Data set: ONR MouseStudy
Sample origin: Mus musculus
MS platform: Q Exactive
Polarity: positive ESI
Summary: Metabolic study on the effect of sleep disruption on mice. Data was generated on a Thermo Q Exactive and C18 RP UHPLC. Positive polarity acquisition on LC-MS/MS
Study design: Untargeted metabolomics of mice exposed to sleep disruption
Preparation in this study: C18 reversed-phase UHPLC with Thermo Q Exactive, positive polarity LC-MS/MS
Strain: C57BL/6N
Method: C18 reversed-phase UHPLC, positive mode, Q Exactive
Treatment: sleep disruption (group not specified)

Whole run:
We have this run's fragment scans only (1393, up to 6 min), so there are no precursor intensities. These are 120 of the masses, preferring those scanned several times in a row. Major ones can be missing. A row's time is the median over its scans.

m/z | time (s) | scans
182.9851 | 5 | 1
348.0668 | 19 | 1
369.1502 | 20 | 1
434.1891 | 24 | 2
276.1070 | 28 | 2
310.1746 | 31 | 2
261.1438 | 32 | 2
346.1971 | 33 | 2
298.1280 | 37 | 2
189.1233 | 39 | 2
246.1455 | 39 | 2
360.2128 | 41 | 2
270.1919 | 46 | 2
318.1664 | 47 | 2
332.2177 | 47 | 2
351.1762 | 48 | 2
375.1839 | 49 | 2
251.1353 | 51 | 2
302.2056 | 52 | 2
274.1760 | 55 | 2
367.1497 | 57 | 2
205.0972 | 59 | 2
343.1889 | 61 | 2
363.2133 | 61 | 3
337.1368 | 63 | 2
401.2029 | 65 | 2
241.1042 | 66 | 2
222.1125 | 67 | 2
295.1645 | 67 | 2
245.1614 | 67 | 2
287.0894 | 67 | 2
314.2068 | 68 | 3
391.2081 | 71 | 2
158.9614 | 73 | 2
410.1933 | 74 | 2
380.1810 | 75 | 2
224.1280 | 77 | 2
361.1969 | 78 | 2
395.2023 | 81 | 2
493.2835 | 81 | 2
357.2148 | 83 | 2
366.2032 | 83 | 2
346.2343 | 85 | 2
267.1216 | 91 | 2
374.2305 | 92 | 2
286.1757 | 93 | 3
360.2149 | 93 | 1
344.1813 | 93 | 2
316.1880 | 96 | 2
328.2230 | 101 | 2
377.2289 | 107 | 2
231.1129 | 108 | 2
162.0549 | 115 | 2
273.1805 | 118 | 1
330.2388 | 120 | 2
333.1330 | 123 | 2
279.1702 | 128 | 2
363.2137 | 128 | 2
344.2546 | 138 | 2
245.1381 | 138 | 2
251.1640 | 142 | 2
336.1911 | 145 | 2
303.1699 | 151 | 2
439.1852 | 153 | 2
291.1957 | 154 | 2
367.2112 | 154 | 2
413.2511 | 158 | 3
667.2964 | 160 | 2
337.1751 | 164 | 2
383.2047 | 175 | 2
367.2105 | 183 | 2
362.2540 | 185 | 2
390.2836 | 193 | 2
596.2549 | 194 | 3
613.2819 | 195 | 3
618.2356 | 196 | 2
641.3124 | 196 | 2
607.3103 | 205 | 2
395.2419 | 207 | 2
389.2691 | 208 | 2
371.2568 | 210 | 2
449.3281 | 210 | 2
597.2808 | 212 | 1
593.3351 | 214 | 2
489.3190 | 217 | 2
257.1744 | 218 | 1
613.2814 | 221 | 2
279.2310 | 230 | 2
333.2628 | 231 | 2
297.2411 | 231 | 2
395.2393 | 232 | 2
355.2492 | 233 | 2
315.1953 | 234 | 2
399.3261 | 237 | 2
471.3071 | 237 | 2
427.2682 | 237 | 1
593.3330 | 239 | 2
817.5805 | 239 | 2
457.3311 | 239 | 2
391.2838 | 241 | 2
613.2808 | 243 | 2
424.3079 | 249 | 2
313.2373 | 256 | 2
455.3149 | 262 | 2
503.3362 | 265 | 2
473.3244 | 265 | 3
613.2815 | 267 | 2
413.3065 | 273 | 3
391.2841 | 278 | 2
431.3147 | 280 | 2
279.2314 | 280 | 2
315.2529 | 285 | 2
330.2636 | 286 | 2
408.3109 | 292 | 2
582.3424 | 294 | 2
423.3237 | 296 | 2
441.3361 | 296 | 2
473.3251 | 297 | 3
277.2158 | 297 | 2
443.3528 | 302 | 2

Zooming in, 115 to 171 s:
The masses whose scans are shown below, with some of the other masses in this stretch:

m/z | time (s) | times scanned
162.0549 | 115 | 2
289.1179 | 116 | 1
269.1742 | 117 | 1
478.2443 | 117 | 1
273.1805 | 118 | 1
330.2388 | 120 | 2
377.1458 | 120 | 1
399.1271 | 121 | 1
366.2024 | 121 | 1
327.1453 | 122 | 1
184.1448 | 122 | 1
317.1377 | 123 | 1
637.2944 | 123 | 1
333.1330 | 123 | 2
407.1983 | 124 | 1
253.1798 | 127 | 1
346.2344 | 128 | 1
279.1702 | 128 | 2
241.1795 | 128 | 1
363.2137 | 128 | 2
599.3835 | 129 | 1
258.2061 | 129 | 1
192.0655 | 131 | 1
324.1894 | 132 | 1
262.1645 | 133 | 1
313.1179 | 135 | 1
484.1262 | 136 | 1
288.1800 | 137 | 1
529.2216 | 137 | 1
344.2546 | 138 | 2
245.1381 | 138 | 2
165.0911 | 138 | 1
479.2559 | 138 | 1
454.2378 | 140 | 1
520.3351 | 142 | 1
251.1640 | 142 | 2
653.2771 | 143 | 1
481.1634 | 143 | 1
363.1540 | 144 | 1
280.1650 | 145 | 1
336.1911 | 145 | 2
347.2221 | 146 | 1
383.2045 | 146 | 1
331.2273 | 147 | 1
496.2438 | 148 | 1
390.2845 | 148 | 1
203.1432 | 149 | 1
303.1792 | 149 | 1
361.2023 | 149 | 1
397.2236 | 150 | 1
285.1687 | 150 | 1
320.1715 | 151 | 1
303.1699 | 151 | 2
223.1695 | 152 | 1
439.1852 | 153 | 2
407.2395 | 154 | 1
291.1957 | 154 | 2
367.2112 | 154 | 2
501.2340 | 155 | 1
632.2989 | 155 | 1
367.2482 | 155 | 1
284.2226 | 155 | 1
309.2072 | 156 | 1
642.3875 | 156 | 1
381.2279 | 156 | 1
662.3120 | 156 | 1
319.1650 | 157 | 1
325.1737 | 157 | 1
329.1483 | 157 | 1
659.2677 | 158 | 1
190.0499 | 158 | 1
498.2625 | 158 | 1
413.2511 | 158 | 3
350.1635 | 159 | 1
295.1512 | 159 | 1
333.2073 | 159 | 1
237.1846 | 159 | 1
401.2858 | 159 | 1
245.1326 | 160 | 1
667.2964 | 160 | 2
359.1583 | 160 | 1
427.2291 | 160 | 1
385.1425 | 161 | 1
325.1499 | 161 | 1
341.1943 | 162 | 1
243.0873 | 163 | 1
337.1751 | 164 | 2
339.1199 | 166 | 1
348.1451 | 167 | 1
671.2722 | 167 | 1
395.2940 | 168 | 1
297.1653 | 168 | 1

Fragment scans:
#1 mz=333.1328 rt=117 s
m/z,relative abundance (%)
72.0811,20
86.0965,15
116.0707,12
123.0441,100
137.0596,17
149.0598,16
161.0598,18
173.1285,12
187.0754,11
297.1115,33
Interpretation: Losses from the precursor: 2 H2O to 297.1115, C6H10O4 to 187.0754. Small ions: 116.0707 C5H10NO2+, 86.0965 C5H12N+, 72.0811 C4H10N+. Candidate ion formulas, none certain: C10H27N2O6P2+, score 0.17. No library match.

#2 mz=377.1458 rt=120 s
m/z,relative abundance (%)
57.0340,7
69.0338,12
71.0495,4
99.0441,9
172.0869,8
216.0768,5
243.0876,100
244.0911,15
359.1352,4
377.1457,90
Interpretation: Putatively Riboflavin (C17H20N4O6, [M+H]+): C(C(O)C(O)C(O)CO)n1c2nc(=O)nc(O)c-2nc2cc(C)c(C)cc21. (Organoheterocyclic compounds / Pteridines and derivatives).
Fragment ions: 377.1457 C17H21N4O6+ (precursor); 359.1352 C17H19N4O5+; 216.0768 C11H10N3O2+; 172.0869 C10H10N3+; 99.0441 C5H7O2+; 71.0495 C4H7O+; 69.0338 C4H5O+; 57.0340 C3H5O+

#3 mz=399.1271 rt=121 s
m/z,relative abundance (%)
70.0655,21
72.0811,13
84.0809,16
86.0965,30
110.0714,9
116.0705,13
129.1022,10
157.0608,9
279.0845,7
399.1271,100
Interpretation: Comes out with scan 2, and together they fit one molecule, C17H20N4O6, as [M+H]+ there and [M+Na]+ here. Tentatively Riboflavin, Cc1cc2nc3c(=O)[nH]c(=O)nc-3n(CC(O)C(O)C(O)CO)c2cc1C (C17H20N4O6, [M+Na]+). (p = 0.69).
Structure candidates for C17H20N4O6 [M+Na]+, most likely first: Riboflavin, Cc1cc2nc3c(=O)[nH]c(=O)nc-3n(CC(O)C(O)C(O)CO)c2cc1C: 69%; not listed: 31%
Fragment ions: 399.1271 C17H20N4NaO6+ (precursor); 157.0608 C6H9N2O3+; 129.1022 C6H13N2O+; 116.0705 C5H10NO2+; 110.0714 C5H8N3+; 86.0965 C5H12N+; 84.0809 C5H10N+; 72.0811 C4H10N+; 70.0655 C4H8N+

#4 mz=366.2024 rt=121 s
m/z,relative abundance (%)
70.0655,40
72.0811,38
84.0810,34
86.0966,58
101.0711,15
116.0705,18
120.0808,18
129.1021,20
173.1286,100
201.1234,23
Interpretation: [M+H]+ of C18H27N3O5; a weak lead is Ser-Ile-Phe, CCC(C)C(NC(=O)C(N)CO)C(=O)NC(Cc1ccccc1)C(=O)O or something close to it. (p = 0.51). Likely class: Polypeptides.
Fragment ions: 201.1234 C9H17N2O3+; 173.1286 C8H17N2O2+; 129.1021 C6H13N2O+; 120.0808 C8H10N+; 116.0705 C5H10NO2+; 101.0711 C4H9N2O+; 86.0966 C5H12N+; 84.0810 C5H10N+; 72.0811 C4H10N+; 70.0655 C4H8N+

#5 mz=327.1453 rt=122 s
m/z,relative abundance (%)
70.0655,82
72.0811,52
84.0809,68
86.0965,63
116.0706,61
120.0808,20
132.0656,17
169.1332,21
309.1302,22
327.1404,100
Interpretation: Small ions: 132.0656 C5H10NO3+, 120.0808 C8H10N+, 116.0706 C5H10NO2+, 86.0965 C5H12N+, 84.0809 C5H10N+, 72.0811 C4H10N+, 70.0655 C4H8N+. Candidate ion formulas, none certain: C17H19N4O3+, score 0.30. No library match.

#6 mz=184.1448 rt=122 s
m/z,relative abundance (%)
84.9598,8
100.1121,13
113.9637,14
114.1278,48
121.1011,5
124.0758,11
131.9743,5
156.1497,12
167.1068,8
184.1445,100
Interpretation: Best ion formula, uncertain: C9H18N3O+. (p = 0.53).
Structure candidates for C9H17N3O [M+H]+, most likely first: CCCCCC1C(=O)N=C(N)N1C (in silico): 12%; not listed: 88%
Fragment ions: 184.1445 C9H18N3O+ (precursor); 156.1497 C8H18N3+; 124.0758 C7H10NO+; 114.1278 C7H16N+; 100.1121 C6H14N+

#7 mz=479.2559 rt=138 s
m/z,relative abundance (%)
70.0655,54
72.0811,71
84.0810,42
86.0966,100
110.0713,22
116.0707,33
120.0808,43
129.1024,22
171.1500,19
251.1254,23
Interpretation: Small ions: 171.1500 C9H19N2O+, 120.0808 C8H10N+, 116.0707 C5H10NO2+, 86.0966 C5H12N+, 84.0810 C5H10N+, 72.0811 C4H10N+, 70.0655 C4H8N+. No confident formula. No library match.

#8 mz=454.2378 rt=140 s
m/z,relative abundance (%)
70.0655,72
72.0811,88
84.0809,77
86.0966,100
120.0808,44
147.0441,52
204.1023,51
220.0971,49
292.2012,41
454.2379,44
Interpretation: Small ions: 120.0808 C8H10N+, 86.0966 C5H12N+, 84.0809 C5H10N+, 72.0811 C4H10N+, 70.0655 C4H8N+. Candidate ion formulas, none certain: C18H36N3O10+, score 0.11. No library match.

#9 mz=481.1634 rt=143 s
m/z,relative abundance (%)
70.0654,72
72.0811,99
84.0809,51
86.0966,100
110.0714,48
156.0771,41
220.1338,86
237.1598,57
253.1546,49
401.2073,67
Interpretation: Likely formula C22H28N2O8S ([M+H]+, ion C22H29N2O8S+). (p = 0.86).
Fragment ions: 401.2073 C22H29N2O5+; 253.1546 C13H21N2O3+; 237.1598 C13H21N2O2+; 220.1338 C13H18NO2+; 86.0966 C5H12N+; 84.0809 C5H10N+; 72.0811 C4H10N+; 70.0654 C4H8N+

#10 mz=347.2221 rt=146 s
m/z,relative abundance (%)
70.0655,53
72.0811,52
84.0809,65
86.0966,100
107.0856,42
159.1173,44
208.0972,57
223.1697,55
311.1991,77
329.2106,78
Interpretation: Losses from the precursor: H2O to 329.2106. Small ions: 159.1173 C12H15+, 107.0856 C8H11+, 86.0966 C5H12N+, 84.0809 C5H10N+, 72.0811 C4H10N+, 70.0655 C4H8N+. No confident formula. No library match.

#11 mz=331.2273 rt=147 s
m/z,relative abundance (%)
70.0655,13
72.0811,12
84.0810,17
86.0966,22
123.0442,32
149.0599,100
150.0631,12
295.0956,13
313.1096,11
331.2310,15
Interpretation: Small ions: 86.0966 C5H12N+, 84.0810 C5H10N+, 72.0811 C4H10N+, 70.0655 C4H8N+. No confident formula. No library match.

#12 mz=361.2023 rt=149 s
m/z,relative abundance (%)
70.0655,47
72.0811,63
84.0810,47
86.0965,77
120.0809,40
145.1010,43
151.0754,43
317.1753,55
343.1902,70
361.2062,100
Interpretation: Candidate ion formulas, none certain: C22H25N4O+, score 0.64. The first would be C22H24N4O as [M+H]+. Assuming C22H25N4O+: fragments: 343.1902 C22H23N4+, 317.1753 C20H21N4+, 145.1010 C11H13+, 120.0809 C8H10N+, 86.0965 C5H12N+, 84.0810 C5H10N+, 72.0811 C4H10N+, 70.0655 C4H8N+. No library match.

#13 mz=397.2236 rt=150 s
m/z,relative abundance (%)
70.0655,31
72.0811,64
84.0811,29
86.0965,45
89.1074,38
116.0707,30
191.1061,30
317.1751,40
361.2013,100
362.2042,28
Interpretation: Losses from the precursor: 2 H2O to 361.2013. Candidate ion formulas, none certain: C22H29N4O3+, score 0.52. The first would be C22H28N4O3 as [M+H]+. Assuming C22H29N4O3+: peaks explained: 361.2013 C22H25N4O+, 317.1751 C20H21N4+, 191.1061 C12H15O2+, 116.0707 C5H10NO2+, 89.1074 C4H13N2+, 86.0965 C5H12N+, 84.0811 C5H10N+, 72.0811 C4H10N+, 70.0655 C4H8N+. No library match.

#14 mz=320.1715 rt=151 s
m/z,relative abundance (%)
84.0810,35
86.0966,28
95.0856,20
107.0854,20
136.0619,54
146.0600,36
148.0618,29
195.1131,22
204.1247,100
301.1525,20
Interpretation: Likely formula C15H21N5O3 ([M+H]+, ion C15H22N5O3+). (p = 0.94).
Structure candidates for C15H21N5O3 [M+H]+, most likely first: CC(C)=CCNc1ncnc2c1ncn2C1CC(O)C(CO)O1: 20%; 5  -Deoxy-deoxyzeatin riboside, CC(C)=CCNc1ncnc2c1ncn2C1OC(C)C(O)C1O: 6%; not listed: 74%
Fragment ions: 301.1525 C15H19N5O2+•; 204.1247 C10H14N5+; 195.1131 C10H15N2O2+; 148.0618 C6H6N5+; 146.0600 C9H8NO+; 136.0619 C5H6N5+; 107.0854 C8H11+; 95.0856 C7H11+; 86.0966 C5H12N+; 84.0810 C5H10N+

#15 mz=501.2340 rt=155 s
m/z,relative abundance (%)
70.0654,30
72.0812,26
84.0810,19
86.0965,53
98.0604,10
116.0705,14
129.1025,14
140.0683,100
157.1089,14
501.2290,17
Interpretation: Small ions: 116.0705 C5H10NO2+, 86.0965 C5H12N+, 84.0810 C5H10N+, 72.0812 C4H10N+, 70.0654 C4H8N+. No confident formula. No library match.

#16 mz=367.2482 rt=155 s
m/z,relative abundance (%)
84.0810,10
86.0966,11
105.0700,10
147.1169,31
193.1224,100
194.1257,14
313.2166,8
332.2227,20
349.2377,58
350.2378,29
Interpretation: Losses from the precursor: H2O to 349.2377. Small ions: 147.1169 C11H15+, 105.0700 C8H9+, 86.0966 C5H12N+, 84.0810 C5H10N+. No confident formula. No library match.

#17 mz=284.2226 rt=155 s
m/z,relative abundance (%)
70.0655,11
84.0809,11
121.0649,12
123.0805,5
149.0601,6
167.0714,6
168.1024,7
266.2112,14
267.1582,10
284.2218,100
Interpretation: Likely formula C16H29NO3 ([M+H]+, ion C16H30NO3+). (p = 0.71).
Fragment ions: 284.2218 C16H30NO3+ (precursor); 266.2112 C16H28NO2+; 168.1024 C9H14NO2+; 149.0601 C9H9O2+; 123.0805 C8H11O+; 121.0649 C8H9O+; 84.0809 C5H10N+; 70.0655 C4H8N+

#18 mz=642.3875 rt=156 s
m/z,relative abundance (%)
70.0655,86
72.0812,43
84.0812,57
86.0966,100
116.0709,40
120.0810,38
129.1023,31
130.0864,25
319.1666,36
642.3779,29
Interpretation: Small ions: 120.0810 C8H10N+, 116.0709 C5H10NO2+, 86.0966 C5H12N+, 84.0812 C5H10N+, 72.0812 C4H10N+, 70.0655 C4H8N+. No confident formula. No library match.

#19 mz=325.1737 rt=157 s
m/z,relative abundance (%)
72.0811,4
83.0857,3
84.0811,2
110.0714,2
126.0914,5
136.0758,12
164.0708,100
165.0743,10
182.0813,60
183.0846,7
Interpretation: Best ion formula, uncertain: C16H25N2O5+. The call may need more than this one scan. (p = 0.57).
Fragment ions: 182.0813 C9H12NO3+; 164.0708 C9H10NO2+; 136.0758 C8H10NO+; 126.0914 C7H12NO+

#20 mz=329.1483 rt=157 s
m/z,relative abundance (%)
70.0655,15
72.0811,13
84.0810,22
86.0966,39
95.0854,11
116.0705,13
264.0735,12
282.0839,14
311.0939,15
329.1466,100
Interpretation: Small ions: 116.0705 C5H10NO2+, 95.0854 C7H11+, 86.0966 C5H12N+, 84.0810 C5H10N+, 72.0811 C4H10N+, 70.0655 C4H8N+. Candidate ion formulas, none certain: C18H21N2O4+, score 0.33. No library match.

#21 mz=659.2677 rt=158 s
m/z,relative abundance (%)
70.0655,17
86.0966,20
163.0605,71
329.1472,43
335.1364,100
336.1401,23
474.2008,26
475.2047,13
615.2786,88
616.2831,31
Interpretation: Best ion formula, uncertain: C33H40N4NaO9+. (p = 0.74). Likely class: Tetrapyrroles and derivatives.
Fragment ions: 615.2786 C32H40N4NaO7+; 86.0966 C5H12N+; 70.0655 C4H8N+

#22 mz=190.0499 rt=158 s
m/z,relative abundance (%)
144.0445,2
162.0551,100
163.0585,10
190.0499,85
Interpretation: [M+H]+ of C10H7NO3, probably Kynurenic acid, O=C(O)c1cc(=O)c2ccccc2[nH]1. (p = 0.79). Likely class: Quinolines and derivatives.
Structure candidates for C10H7NO3 [M+H]+, most likely first: Kynurenic acid, O=C(O)c1cc(=O)c2ccccc2[nH]1: 79%; 8-hydroxy-2-quinolinecarboxylic acid, O=C(O)c1ccc2cccc(O)c2n1: 5%; not listed: 16%
Fragment ions: 190.0499 C10H8NO3+ (precursor); 162.0551 C9H8NO2+

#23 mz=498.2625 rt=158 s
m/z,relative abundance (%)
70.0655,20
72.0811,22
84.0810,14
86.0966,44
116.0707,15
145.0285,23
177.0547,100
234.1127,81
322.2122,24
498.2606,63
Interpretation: Likely formula C27H35N3O6 ([M+H]+, ion C27H36N3O6+). (p = 0.95).
Structure candidates for C27H35N3O6 [M+H]+, most likely first: Di-feruloyl-spermidine, COc1cc(C=CC(=O)NCCCCNCCCNC(=O)C=Cc2ccc(O)c(OC)c2)ccc1O: 12%; COc1cc(C=CC(=O)NCCCN(CCCCN)C(=O)C=Cc2ccc(O)c(OC)c2)ccc1O: 5%; COc1cc(C=CC(=O)NCCCCN(CCCN)C(=O)C=Cc2ccc(O)c(OC)c2)ccc1O: 4%; not listed: 79%
Fragment ions: 498.2606 C27H36N3O6+ (precursor); 322.2122 C17H28N3O3+; 234.1127 C13H16NO3+; 177.0547 C10H9O3+; 145.0285 C9H5O2+; 116.0707 C5H10NO2+; 86.0966 C5H12N+; 84.0810 C5H10N+; 72.0811 C4H10N+; 70.0655 C4H8N+

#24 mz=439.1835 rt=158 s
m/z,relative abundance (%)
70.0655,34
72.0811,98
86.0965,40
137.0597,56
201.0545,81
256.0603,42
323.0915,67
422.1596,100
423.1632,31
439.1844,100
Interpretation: Likely formula C24H26N2O6 ([M+H]+, ion C24H27N2O6+). A better scan would help confirm this. (p = 0.73).
Fragment ions: 439.1844 C24H27N2O6+ (precursor); 422.1596 C24H24NO6+; 323.0915 C19H15O5+; 256.0603 C14H10NO4+; 201.0545 C12H9O3+; 137.0597 C8H9O2+; 86.0965 C5H12N+; 72.0811 C4H10N+; 70.0655 C4H8N+

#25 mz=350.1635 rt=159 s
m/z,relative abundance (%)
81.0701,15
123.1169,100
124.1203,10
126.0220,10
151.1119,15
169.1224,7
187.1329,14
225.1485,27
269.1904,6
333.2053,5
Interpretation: Small ions: 123.1169 C9H15+, 81.0701 C6H9+. Candidate ion formulas, none certain: C15H28NO6S+, score 0.24. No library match.

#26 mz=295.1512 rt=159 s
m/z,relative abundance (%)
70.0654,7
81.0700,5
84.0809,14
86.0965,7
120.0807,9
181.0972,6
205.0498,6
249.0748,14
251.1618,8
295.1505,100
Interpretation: Losses from the precursor: CO2 to 251.1618. Small ions: 120.0807 C8H10N+, 86.0965 C5H12N+, 84.0809 C5H10N+, 81.0700 C6H9+, 70.0654 C4H8N+. No confident formula. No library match.

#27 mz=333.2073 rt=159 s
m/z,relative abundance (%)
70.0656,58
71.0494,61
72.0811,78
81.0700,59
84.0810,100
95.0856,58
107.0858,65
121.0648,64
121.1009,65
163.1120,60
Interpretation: Small ions: 121.1009 C9H13+, 107.0858 C8H11+, 95.0856 C7H11+, 84.0810 C5H10N+, 81.0700 C6H9+, 72.0811 C4H10N+, 70.0656 C4H8N+. No confident formula. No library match.

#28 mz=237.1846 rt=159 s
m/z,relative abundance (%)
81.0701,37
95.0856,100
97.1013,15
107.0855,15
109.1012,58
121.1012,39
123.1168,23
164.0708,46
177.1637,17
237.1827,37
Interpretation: Losses from the precursor: C2H4O2 to 177.1637. Small ions: 123.1168 C9H15+, 121.1012 C9H13+, 109.1012 C8H13+, 107.0855 C8H11+, 97.1013 C7H13+, 95.0856 C7H11+, 81.0701 C6H9+. No confident formula. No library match.

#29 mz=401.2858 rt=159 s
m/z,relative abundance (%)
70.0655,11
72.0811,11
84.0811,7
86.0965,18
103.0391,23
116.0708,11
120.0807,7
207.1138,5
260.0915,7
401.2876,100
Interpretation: Small ions: 120.0807 C8H10N+, 116.0708 C5H10NO2+, 103.0391 C4H7O3+, 86.0965 C5H12N+, 84.0811 C5H10N+, 72.0811 C4H10N+, 70.0655 C4H8N+. No confident formula. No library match.

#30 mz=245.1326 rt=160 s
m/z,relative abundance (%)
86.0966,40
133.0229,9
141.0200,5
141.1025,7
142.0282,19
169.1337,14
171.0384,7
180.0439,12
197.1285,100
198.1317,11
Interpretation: Likely formula C11H20N2O2S ([M+H]+, ion C11H21N2O2S+). (p = 0.93). Likely class: Carboximidic acids and derivatives.
Structure candidates for C11H20N2O2S [M+H]+, most likely first: 3-butan-2-yl-6-(2-methylsulfanylethyl)piperazine-2,5-dione, CCC(C)C1NC(=O)C(CCSC)NC1=O (in silico): 6%; cyclo(L-leucyl-methionyl), CSCCC1NC(=O)C(CC(C)C)NC1=O: 6%; not listed: 88%
Fragment ions: 197.1285 C10H17N2O2+; 169.1337 C9H17N2O+; 141.1025 C7H13N2O+; 86.0966 C5H12N+

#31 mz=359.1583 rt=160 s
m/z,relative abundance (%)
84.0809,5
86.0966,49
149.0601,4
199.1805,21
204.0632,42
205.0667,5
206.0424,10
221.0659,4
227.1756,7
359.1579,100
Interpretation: Likely formula C17H24N2O5 ([M+Na]+, ion C17H24N2NaO5+). (p = 0.76).
Fragment ions: 359.1579 C17H24N2NaO5+ (precursor); 206.0424 C8H9NNaO4+; 204.0632 C9H11NNaO3+; 149.0601 C9H9O2+; 86.0966 C5H12N+; 84.0809 C5H10N+

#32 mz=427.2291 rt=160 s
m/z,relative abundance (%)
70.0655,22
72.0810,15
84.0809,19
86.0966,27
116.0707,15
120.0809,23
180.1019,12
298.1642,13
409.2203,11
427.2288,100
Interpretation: Losses from the precursor: H2O to 409.2203. Small ions: 120.0809 C8H10N+, 116.0707 C5H10NO2+, 86.0966 C5H12N+, 84.0809 C5H10N+, 72.0810 C4H10N+, 70.0655 C4H8N+. No confident formula. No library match.

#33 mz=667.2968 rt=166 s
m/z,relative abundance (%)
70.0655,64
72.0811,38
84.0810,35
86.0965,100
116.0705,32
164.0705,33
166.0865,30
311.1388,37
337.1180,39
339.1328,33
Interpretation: Likely formula C34H42N4O10 ([M+H]+, ion C34H43N4O10+). A better scan would help confirm this. (p = 0.71).
Structure candidates for C34H42N4O10 [M+H]+, most likely first: Cc1c(C=O)[nH]c(Cc2[nH]c3c(c2C)C(=O)C(C(=O)O)C3c2[nH]c(CC3NC(=O)C(C(O)CO)C3C)c(C)c2CCC(=O)O)c1CCO (in silico): 8%; COC(=O)C1C(=O)C2=C(C)C(CC3NC(=O)C(C)=C3CCO)=NC2C1c1[nH]c(CC2NC(=O)C(C(O)CO)=C2C)c(C)c1CCC(=O)O: 3%; not listed: 89%
Fragment ions: 339.1328 C19H19N2O4+; 337.1180 C19H17N2O4+; 311.1388 C18H19N2O3+; 166.0865 C9H12NO2+; 164.0705 C9H10NO2+; 116.0705 C5H10NO2+; 86.0965 C5H12N+; 84.0810 C5H10N+; 72.0811 C4H10N+; 70.0655 C4H8N+

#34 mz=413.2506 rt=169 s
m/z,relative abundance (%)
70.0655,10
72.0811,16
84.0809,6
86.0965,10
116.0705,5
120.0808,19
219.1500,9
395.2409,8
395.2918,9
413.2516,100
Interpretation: Losses from the precursor: H2O to 395.2409. Small ions: 120.0808 C8H10N+, 116.0705 C5H10NO2+, 86.0965 C5H12N+, 84.0809 C5H10N+, 72.0811 C4H10N+, 70.0655 C4H8N+. No confident formula. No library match.

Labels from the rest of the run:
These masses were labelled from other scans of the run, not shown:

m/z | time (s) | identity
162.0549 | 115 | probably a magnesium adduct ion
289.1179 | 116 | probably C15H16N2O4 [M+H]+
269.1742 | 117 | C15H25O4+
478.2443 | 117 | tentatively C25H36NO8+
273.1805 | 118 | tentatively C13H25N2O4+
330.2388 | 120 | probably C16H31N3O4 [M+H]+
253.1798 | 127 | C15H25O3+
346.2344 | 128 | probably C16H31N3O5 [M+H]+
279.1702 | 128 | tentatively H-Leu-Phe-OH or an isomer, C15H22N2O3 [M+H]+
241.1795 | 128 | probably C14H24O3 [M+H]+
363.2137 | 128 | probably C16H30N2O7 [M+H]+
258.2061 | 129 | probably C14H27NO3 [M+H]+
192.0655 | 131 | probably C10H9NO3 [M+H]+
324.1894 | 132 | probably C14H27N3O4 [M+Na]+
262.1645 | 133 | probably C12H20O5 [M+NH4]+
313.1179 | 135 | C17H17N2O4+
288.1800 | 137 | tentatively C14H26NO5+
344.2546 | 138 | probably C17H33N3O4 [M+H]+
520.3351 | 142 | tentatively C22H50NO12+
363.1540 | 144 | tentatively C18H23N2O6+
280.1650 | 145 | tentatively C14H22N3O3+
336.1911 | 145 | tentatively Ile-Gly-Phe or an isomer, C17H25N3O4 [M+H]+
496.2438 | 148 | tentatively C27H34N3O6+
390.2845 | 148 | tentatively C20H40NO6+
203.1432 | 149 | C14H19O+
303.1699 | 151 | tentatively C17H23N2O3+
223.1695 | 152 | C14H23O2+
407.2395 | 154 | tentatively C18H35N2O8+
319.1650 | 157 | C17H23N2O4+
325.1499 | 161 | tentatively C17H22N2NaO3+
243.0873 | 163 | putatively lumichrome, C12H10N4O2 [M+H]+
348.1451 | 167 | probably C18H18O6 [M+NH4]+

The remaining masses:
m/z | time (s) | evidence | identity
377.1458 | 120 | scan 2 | putatively Riboflavin, C17H20N4O6 [M+H]+
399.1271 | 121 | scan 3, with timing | probably [M+Na]+ of the molecule that gives 377.1458 (putatively Riboflavin)
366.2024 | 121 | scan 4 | tentatively Ser-Ile-Phe or an isomer, C18H27N3O5 [M+H]+
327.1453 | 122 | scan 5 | unknown
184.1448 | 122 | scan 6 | tentatively C9H18N3O+
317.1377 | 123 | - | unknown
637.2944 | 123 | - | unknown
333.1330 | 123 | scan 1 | unknown
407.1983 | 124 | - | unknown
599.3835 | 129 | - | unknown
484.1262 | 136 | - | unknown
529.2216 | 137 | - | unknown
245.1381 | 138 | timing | probably [M+H]+ of the molecule that gives 262.1645 (C12H20O5)
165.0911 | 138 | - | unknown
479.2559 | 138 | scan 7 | unknown
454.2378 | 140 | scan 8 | unknown
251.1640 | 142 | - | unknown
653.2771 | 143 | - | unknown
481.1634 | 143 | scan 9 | probably C22H28N2O8S [M+H]+
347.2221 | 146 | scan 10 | unknown
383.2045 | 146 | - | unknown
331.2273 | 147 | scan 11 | unknown
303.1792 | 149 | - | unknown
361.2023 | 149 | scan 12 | unknown
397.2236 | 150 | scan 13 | unknown
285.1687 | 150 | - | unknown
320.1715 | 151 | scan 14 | probably C15H21N5O3 [M+H]+
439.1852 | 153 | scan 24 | probably C24H26N2O6 [M+H]+
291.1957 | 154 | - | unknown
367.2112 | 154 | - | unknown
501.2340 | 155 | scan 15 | unknown
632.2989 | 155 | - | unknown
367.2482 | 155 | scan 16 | unknown
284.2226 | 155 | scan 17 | probably C16H29NO3 [M+H]+
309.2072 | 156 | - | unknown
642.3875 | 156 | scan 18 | unknown
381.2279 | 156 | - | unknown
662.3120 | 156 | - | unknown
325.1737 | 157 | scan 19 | tentatively C16H25N2O5+
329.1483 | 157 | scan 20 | unknown
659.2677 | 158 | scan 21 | tentatively C33H40N4NaO9+
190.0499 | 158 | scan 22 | likely Kynurenic acid, C10H7NO3 [M+H]+
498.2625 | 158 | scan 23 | probably C27H35N3O6 [M+H]+
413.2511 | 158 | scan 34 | unknown
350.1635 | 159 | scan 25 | unknown
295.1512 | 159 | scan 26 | unknown
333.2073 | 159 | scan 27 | unknown
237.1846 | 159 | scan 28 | unknown
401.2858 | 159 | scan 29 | unknown
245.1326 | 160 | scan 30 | probably C11H20N2O2S [M+H]+
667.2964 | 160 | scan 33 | probably C34H42N4O10 [M+H]+
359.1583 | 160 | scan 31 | probably C17H24N2O5 [M+Na]+
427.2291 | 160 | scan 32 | unknown
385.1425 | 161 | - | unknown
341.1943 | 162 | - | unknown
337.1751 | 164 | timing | probably [M+H]+ of the molecule that gives 359.1583 (C17H24N2O5)
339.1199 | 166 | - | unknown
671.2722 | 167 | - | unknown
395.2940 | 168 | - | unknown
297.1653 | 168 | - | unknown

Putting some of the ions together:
- At 120 s, 2 masses probably come from one molecule, putatively Riboflavin (C17H20N4O6): 377.1458 [M+H]+ and 399.1271 [M+Na]+.
- At 133 s, 2 masses probably come from one molecule, C12H20O5: 262.1645 [M+NH4]+ and 245.1381 [M+H]+.
- At 160 s, 2 masses probably come from one molecule, C17H24N2O5: 359.1583 [M+Na]+ and 337.1751 [M+H]+.